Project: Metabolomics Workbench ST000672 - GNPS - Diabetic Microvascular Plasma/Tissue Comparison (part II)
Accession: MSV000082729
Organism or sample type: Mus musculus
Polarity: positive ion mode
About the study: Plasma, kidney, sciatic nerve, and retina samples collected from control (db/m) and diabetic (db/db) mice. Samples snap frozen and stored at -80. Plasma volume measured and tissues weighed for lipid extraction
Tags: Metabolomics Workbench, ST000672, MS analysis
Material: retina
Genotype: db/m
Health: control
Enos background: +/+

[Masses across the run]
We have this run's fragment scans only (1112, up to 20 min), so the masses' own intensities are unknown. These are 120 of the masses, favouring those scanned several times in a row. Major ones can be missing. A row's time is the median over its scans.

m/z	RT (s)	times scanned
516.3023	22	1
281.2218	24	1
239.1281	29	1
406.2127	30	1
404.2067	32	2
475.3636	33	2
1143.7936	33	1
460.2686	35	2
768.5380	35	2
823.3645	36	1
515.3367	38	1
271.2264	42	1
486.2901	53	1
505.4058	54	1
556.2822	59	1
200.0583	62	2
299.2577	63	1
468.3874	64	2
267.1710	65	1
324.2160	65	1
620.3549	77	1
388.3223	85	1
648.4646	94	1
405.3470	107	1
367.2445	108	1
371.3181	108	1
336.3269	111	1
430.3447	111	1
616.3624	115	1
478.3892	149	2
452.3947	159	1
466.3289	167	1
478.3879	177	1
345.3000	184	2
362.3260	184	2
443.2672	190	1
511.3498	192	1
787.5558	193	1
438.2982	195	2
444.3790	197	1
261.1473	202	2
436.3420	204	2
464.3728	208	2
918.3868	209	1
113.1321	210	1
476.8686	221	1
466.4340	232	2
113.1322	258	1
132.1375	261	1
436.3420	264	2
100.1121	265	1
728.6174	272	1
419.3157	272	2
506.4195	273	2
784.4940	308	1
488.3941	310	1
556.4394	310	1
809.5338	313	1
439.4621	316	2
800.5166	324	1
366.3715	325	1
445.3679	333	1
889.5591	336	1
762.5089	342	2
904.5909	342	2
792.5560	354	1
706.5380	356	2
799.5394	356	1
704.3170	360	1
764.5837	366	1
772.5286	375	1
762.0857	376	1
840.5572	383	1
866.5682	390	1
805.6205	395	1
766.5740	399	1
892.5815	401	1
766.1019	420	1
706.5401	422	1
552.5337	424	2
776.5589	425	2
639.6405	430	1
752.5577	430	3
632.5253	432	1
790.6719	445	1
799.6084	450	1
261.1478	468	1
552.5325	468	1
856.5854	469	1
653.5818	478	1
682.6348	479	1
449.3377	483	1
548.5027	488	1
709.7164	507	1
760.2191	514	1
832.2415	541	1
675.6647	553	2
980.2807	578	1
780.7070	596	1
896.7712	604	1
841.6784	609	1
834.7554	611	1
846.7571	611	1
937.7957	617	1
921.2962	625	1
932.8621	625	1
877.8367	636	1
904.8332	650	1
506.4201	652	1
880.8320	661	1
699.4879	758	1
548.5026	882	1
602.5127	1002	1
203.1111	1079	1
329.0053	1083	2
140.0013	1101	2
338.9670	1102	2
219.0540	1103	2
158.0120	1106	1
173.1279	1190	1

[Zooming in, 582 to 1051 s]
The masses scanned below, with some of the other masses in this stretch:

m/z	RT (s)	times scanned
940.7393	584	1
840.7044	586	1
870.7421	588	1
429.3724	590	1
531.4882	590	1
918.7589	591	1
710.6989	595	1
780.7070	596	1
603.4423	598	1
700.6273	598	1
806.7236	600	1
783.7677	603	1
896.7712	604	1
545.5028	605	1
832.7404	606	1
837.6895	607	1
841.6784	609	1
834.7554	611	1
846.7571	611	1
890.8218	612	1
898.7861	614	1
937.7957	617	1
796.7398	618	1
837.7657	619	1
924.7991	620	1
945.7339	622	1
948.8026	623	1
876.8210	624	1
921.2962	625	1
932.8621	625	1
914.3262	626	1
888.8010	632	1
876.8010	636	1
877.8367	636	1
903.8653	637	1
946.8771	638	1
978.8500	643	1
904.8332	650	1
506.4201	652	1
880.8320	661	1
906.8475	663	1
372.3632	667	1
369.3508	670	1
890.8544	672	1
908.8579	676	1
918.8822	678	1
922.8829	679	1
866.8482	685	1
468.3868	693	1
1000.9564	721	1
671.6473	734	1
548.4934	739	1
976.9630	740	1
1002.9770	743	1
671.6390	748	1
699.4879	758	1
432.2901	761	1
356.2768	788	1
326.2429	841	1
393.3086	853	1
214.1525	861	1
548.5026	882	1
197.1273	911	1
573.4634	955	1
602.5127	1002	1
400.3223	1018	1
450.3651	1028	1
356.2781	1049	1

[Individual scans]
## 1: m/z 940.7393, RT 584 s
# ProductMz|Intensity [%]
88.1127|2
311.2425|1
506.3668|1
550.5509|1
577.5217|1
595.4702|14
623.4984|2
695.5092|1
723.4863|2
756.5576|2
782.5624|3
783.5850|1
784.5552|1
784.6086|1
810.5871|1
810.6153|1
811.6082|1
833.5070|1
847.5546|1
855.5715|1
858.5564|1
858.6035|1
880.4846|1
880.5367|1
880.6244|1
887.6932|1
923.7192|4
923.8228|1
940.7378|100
Composition C61H98NO6+; not identified further. Likely class: Glycerolipids. A better scan would help confirm this.
Annotated peaks:
- 595.4702 = C39H63O4+
- 756.5576 = C49H74NO5+
- 784.5552 = C50H74NO6+
- 887.6932 = C61H91O4+ (2 H2O + NH3 lost)
- 940.7378 = C61H98NO6+ precursor

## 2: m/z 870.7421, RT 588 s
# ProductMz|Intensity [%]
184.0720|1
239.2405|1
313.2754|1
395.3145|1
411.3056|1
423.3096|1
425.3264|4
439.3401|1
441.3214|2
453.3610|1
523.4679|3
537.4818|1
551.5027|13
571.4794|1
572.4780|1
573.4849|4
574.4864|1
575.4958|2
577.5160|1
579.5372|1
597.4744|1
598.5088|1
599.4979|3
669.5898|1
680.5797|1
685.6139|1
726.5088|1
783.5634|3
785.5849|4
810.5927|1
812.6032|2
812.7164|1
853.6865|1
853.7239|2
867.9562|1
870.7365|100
Tentative composition C55H98NO6+.

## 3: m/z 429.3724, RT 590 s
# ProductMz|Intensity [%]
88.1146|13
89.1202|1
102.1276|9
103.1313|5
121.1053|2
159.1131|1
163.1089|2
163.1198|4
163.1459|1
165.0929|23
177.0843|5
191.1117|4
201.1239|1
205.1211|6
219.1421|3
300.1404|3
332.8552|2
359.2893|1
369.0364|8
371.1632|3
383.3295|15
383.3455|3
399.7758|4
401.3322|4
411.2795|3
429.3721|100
Tentative composition C29H49O2+.

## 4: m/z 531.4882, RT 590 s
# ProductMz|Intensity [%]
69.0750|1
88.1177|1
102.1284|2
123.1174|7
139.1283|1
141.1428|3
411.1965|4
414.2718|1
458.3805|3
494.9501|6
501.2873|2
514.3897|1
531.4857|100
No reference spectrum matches. Formula: undetermined. Low-mass fragments fit 123.1174 C9H15+, 102.1284 C6H16N+.

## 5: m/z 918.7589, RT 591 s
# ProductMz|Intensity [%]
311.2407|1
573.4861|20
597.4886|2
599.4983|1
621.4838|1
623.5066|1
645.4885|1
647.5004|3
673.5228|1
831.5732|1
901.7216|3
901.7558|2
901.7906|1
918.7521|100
Likely formula C59H96O6 ([M+NH4]+, ion C59H100NO6+).
Annotated peaks:
- 573.4861 = C37H65O4+
- 597.4886 = C39H65O4+
- 621.4838 = C41H65O4+
- 623.5066 = C41H67O4+
- 645.4885 = C43H65O4+
- 647.5004 = C43H67O4+
- 673.5228 = C45H69O4+
- 901.7216 = C59H97O6+ (NH3 lost)
- 918.7521 = C59H100NO6+ precursor

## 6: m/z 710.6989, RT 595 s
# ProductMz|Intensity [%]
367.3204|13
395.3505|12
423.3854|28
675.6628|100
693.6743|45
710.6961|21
C45H88O4, [M+NH4]+: DG O-42:1 or an isomer (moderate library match). Only the total of carbons and double bonds is known.
Annotated peaks:
- 367.3204 = C23H43O3+
- 675.6628 = C45H87O3+ (H2O + NH3 lost)
- 710.6961 = C45H92NO4+ precursor

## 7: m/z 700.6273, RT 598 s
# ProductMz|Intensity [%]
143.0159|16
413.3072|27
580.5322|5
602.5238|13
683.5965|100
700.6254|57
[M+NH4]+ of C42H82O4S; a weak lead is octadecyl 3-(3-octadecoxy-3-oxopropyl)sulfanylpropanoate, CCCCCCCCCCCCCCCCCCOC(=O)CCSCCC(=O)OCCCCCCCCCCCCCCCCCC or something close to it.
Annotated peaks:
- 143.0159 = C6H7O2S+
- 580.5322 = C36H70NO4+
- 683.5965 = C42H83O4S+ (NH3 lost)
- 700.6254 = C42H86NO4S+ precursor

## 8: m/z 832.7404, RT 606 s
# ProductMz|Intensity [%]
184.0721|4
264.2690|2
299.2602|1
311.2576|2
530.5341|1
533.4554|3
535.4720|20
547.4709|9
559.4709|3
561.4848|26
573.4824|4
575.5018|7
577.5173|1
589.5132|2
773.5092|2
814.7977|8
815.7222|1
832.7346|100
triacylglycerol; TG 49:3; C52H94O6; [M+NH4]+. Sum composition; the individual chains are not resolved.
Annotated peaks:
- 264.2690 = C18H34N+
- 311.2576 = C19H35O3+
- 533.4554 = C34H61O4+
- 535.4720 = C34H63O4+
- 547.4709 = C35H63O4+
- 559.4709 = C36H63O4+
- 561.4848 = C36H65O4+
- 575.5018 = C37H67O4+
- 577.5173 = C37H69O4+
- 832.7346 = C52H98NO6+ precursor

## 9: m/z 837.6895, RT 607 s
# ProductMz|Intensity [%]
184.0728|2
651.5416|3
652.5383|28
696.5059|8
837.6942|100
Comes out with scan 8, and the two masses fit one molecule, C52H94O6, as [M+NH4]+ there and [M+Na]+ here. That would make the ion C52H94NaO6+.
Annotated peaks:
- 652.5383 = C41H73NaO4+•
- 837.6942 = C52H94NaO6+ precursor

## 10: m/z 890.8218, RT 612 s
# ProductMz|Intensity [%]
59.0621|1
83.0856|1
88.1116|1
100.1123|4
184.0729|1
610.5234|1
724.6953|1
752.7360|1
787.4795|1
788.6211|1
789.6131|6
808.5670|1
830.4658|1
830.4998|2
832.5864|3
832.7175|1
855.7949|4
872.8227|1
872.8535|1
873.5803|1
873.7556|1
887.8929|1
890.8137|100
Tentative composition C56H108NO6+. A better scan would help confirm this.

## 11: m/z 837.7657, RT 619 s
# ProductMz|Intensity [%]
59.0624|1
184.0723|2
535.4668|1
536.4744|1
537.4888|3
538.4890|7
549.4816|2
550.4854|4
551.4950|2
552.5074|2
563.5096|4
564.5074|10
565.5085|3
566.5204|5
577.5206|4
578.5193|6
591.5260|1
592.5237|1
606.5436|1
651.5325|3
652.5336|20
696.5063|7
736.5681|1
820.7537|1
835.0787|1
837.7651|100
Tentative composition C51H101N2O6+. This ion alone may not settle the call.

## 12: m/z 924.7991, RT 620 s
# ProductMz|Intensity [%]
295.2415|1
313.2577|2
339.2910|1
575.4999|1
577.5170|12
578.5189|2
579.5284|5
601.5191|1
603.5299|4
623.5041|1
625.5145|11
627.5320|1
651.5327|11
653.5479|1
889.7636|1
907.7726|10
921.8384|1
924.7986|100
Lipid: TG 56:6 (C59H102O6, [M+NH4]+). Only the total of carbons and double bonds is known.
Annotated peaks:
- 295.2415 = C22H31+
- 339.2910 = C21H39O3+
- 575.4999 = C37H67O4+
- 577.5170 = C37H69O4+
- 601.5191 = C39H69O4+
- 623.5041 = C41H67O4+
- 625.5145 = C41H69O4+
- 627.5320 = C41H71O4+
- 651.5327 = C43H71O4+
- 653.5479 = C43H73O4+
- 889.7636 = C59H101O5+ (H2O + NH3 lost)
- 907.7726 = C59H103O6+ (NH3 lost)
- 924.7986 = C59H106NO6+ precursor

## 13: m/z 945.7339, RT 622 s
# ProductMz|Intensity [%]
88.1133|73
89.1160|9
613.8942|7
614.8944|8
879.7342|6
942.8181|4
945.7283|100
Comes out with scan 12, and the two masses fit one molecule, C59H102O6, as [M+NH4]+ there and [M+K]+ here. The ion is then C59H102KO6+.

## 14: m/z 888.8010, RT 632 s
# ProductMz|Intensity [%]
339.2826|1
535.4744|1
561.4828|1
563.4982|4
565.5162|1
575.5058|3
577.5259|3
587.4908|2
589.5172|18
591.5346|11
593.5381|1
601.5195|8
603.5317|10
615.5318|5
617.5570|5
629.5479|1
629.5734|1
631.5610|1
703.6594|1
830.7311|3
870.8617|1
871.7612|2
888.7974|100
Composition C56H106NO6+; not identified further.
Annotated peaks:
- 535.4744 = C34H63O4+
- 565.5162 = C36H69O4+
- 575.5058 = C37H67O4+
- 589.5172 = C38H69O4+
- 591.5346 = C38H71O4+
- 601.5195 = C39H69O4+
- 603.5317 = C39H71O4+
- 615.5318 = C40H71O4+
- 629.5479 = C41H73O4+
- 629.5734 = C38H77O6+
- 703.6594 = C46H87O4+
- 830.7311 = C53H98O6+•
- 888.7974 = C56H106NO6+ precursor

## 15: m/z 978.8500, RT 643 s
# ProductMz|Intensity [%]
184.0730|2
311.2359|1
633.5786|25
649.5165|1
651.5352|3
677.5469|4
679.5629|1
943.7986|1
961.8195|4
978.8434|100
triacylglycerol; TG 60:7; C63H108O6; [M+NH4]+. Sum composition; the individual chains are not resolved.
Annotated peaks:
- 311.2359 = C22H31O+
- 633.5786 = C41H77O4+
- 649.5165 = C43H69O4+
- 651.5352 = C43H71O4+
- 677.5469 = C45H73O4+
- 679.5629 = C45H75O4+
- 961.8195 = C63H109O6+ (NH3 lost)
- 978.8434 = C63H112NO6+ precursor

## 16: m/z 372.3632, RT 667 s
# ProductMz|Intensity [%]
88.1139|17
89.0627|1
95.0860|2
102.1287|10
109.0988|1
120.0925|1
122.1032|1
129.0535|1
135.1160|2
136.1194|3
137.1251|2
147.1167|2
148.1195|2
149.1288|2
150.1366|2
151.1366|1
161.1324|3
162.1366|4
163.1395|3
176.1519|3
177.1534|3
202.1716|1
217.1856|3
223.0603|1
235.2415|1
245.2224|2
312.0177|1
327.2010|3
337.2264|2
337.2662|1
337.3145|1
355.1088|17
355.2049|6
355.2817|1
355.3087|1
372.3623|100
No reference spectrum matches. Formula: undetermined. Low-mass fragments fit 161.1324 C12H17+, 147.1167 C11H15+, 102.1287 C6H16N+, 95.0860 C7H11+.

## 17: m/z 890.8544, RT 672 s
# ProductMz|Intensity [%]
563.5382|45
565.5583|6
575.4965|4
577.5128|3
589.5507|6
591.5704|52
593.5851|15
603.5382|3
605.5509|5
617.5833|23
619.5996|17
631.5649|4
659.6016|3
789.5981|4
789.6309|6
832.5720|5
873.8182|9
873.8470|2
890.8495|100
Tentative composition C57H112NO5+.
Annotated peaks:
- 563.5382 = C37H71O3+
- 565.5583 = C37H73O3+
- 591.5704 = C39H75O3+
- 593.5851 = C39H77O3+
- 605.5509 = C39H73O4+
- 617.5833 = C41H77O3+
- 619.5996 = C41H79O3+
- 890.8495 = C57H112NO5+ precursor

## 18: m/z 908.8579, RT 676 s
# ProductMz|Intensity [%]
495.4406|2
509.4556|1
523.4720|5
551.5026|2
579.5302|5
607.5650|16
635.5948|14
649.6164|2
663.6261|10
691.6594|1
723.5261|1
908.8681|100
[M+NH4]+ of C57H110O6. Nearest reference: TG 54:0; the fit is partial. Sum composition; the individual chains are not resolved.
Annotated peaks:
- 509.4556 = C32H61O4+
- 523.4720 = C33H63O4+
- 551.5026 = C35H67O4+
- 607.5650 = C39H75O4+
- 635.5948 = C41H79O4+
- 649.6164 = C42H81O4+
- 663.6261 = C43H83O4+
- 908.8681 = C57H114NO6+ precursor

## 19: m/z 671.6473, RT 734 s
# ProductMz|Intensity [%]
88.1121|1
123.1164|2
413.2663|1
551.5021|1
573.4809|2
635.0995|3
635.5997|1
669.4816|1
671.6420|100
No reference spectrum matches. Formula: undetermined. Low-mass fragments fit 123.1164 C9H15+, 88.1121 C5H14N+.

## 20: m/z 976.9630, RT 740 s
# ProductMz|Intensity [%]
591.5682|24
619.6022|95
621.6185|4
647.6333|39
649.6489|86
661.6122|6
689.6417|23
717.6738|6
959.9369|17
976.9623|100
Tentative composition C63H126NO5+.
Annotated peaks:
- 591.5682 = C39H75O3+
- 619.6022 = C41H79O3+
- 621.6185 = C41H81O3+
- 647.6333 = C43H83O3+
- 649.6489 = C43H85O3+
- 959.9369 = C63H123O5+ (NH3 lost)
- 976.9623 = C63H126NO5+ precursor

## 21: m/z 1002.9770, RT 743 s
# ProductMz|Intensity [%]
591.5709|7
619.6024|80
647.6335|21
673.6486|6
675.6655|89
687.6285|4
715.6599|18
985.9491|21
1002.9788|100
Likely formula C65H124O5 ([M+NH4]+, ion C65H128NO5+).
Annotated peaks:
- 591.5709 = C39H75O3+
- 619.6024 = C41H79O3+
- 647.6335 = C43H83O3+
- 673.6486 = C45H85O3+
- 675.6655 = C45H87O3+
- 985.9491 = C65H125O5+ (NH3 lost)
- 1002.9788 = C65H128NO5+ precursor

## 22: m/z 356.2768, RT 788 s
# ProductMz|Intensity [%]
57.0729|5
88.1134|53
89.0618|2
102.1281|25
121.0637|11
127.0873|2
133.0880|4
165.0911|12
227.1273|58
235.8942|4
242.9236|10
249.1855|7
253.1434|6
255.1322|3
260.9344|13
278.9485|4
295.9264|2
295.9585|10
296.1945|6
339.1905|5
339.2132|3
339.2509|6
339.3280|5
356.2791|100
Tentative composition C20H38NO4+.
Annotated peaks:
- 102.1281 = C6H16N+
- 121.0637 = C8H9O+
- 165.0911 = C10H13O2+
- 227.1273 = C12H19O4+
- 339.2509 = C20H35O4+ (NH3 lost)
- 356.2791 = C20H38NO4+ precursor

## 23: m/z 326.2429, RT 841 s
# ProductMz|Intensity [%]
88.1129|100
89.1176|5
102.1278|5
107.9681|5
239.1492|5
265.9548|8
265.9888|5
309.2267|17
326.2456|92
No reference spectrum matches. Ranked ion formulas (unconfirmed): C17H32N3O3+ 0.12. Low-mass fragments fit 88.1129 C5H14N+.

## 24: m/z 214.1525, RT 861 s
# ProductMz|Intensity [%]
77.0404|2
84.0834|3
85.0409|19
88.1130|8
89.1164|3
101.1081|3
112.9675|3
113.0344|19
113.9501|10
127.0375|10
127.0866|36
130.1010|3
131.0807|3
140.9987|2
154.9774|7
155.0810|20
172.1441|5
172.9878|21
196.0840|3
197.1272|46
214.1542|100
Likely formula C10H19N3O2 ([M+H]+, ion C10H20N3O2+).
Annotated peaks:
- 88.1130 = C5H14N+
- 101.1081 = C5H13N2+
- 113.0344 = C4H5N2O2+
- 127.0866 = C6H11N2O+ (C4H9NO lost)
- 131.0807 = C5H11N2O2+ (C5H9N lost)
- 155.0810 = C7H11N2O2+ (C3H9N lost)
- 172.1441 = C8H18N3O+ (C2H2O lost)
- 197.1272 = C10H17N2O2+ (NH3 lost)
- 214.1542 = C10H20N3O2+ precursor

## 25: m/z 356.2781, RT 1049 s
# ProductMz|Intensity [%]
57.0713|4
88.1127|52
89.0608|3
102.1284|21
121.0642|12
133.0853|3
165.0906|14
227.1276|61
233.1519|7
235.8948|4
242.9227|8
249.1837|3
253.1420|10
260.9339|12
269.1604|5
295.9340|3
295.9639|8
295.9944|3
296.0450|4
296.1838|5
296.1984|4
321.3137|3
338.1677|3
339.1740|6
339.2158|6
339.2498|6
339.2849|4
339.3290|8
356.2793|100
Composition C20H38NO4+; not identified further.
Annotated peaks:
- 121.0642 = C8H9O+
- 165.0906 = C10H13O2+
- 227.1276 = C12H19O4+
- 356.2793 = C20H38NO4+ precursor

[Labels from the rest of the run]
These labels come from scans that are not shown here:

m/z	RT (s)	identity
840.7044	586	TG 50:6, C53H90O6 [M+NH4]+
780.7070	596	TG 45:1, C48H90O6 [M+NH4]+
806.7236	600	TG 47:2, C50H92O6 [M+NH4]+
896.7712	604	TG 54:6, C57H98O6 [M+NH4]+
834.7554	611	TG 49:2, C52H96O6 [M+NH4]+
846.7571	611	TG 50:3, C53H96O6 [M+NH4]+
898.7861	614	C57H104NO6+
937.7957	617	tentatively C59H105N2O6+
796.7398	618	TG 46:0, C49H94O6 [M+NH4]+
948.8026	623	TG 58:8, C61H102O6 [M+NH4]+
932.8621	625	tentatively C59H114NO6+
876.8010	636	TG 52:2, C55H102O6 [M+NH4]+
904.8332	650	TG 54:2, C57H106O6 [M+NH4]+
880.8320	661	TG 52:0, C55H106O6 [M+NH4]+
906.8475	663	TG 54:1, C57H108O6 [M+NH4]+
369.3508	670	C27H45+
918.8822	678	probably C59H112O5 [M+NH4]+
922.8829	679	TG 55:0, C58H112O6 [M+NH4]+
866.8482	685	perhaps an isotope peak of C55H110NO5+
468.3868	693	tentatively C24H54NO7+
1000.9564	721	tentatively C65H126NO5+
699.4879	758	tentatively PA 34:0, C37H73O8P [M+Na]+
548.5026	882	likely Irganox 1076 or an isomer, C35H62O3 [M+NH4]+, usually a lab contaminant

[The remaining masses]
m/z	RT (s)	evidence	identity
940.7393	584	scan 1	probably C61H98NO6+
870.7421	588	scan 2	perhaps an isotope peak of C55H98NO6+
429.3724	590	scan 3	tentatively C29H49O2+
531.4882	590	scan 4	unknown
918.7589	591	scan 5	probably C59H96O6 [M+NH4]+
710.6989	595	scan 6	tentatively DG O-42:1 or an isomer, C45H88O4 [M+NH4]+
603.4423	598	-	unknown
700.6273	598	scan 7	tentatively octadecyl 3-(3-octadecoxy-3-oxopropyl)sulfanylpropanoate or an isomer, C42H82O4S [M+NH4]+, usually a lab contaminant
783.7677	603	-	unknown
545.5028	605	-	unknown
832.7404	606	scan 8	TG 49:3, C52H94O6 [M+NH4]+
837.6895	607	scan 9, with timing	probably [M+Na]+ of the molecule that gives 832.7404 (TG 49:3)
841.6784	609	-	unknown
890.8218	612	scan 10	tentatively C56H108NO6+
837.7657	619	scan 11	tentatively C51H101N2O6+
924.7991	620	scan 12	TG 56:6, C59H102O6 [M+NH4]+
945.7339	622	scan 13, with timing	probably [M+K]+ of the molecule that gives 924.7991 (TG 56:6)
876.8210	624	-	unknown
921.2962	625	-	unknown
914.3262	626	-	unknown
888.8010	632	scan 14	C56H106NO6+
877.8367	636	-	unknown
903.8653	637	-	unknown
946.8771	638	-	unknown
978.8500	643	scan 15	TG 60:7, C63H108O6 [M+NH4]+
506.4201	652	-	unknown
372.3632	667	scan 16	unknown
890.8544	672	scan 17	tentatively C57H112NO5+
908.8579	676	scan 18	tentatively TG 54:0 or an isomer, C57H110O6 [M+NH4]+
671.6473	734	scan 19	unknown
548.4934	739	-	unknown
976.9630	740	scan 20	tentatively C63H126NO5+
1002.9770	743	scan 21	probably C65H124O5 [M+NH4]+
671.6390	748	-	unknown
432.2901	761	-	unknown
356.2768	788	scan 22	tentatively C20H38NO4+
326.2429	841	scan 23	unknown
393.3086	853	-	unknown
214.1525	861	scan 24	probably C10H19N3O2 [M+H]+
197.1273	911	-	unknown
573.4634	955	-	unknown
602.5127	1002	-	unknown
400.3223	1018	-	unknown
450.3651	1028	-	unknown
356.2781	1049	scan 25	C20H38NO4+

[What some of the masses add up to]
- At 606 s, 2 masses probably come from one molecule, TG 49:3 (C52H94O6): 832.7404 [M+NH4]+ and 837.6895 [M+Na]+.
- At 620 s, 2 masses probably come from one molecule, TG 56:6 (C59H102O6): 924.7991 [M+NH4]+ and 945.7339 [M+K]+.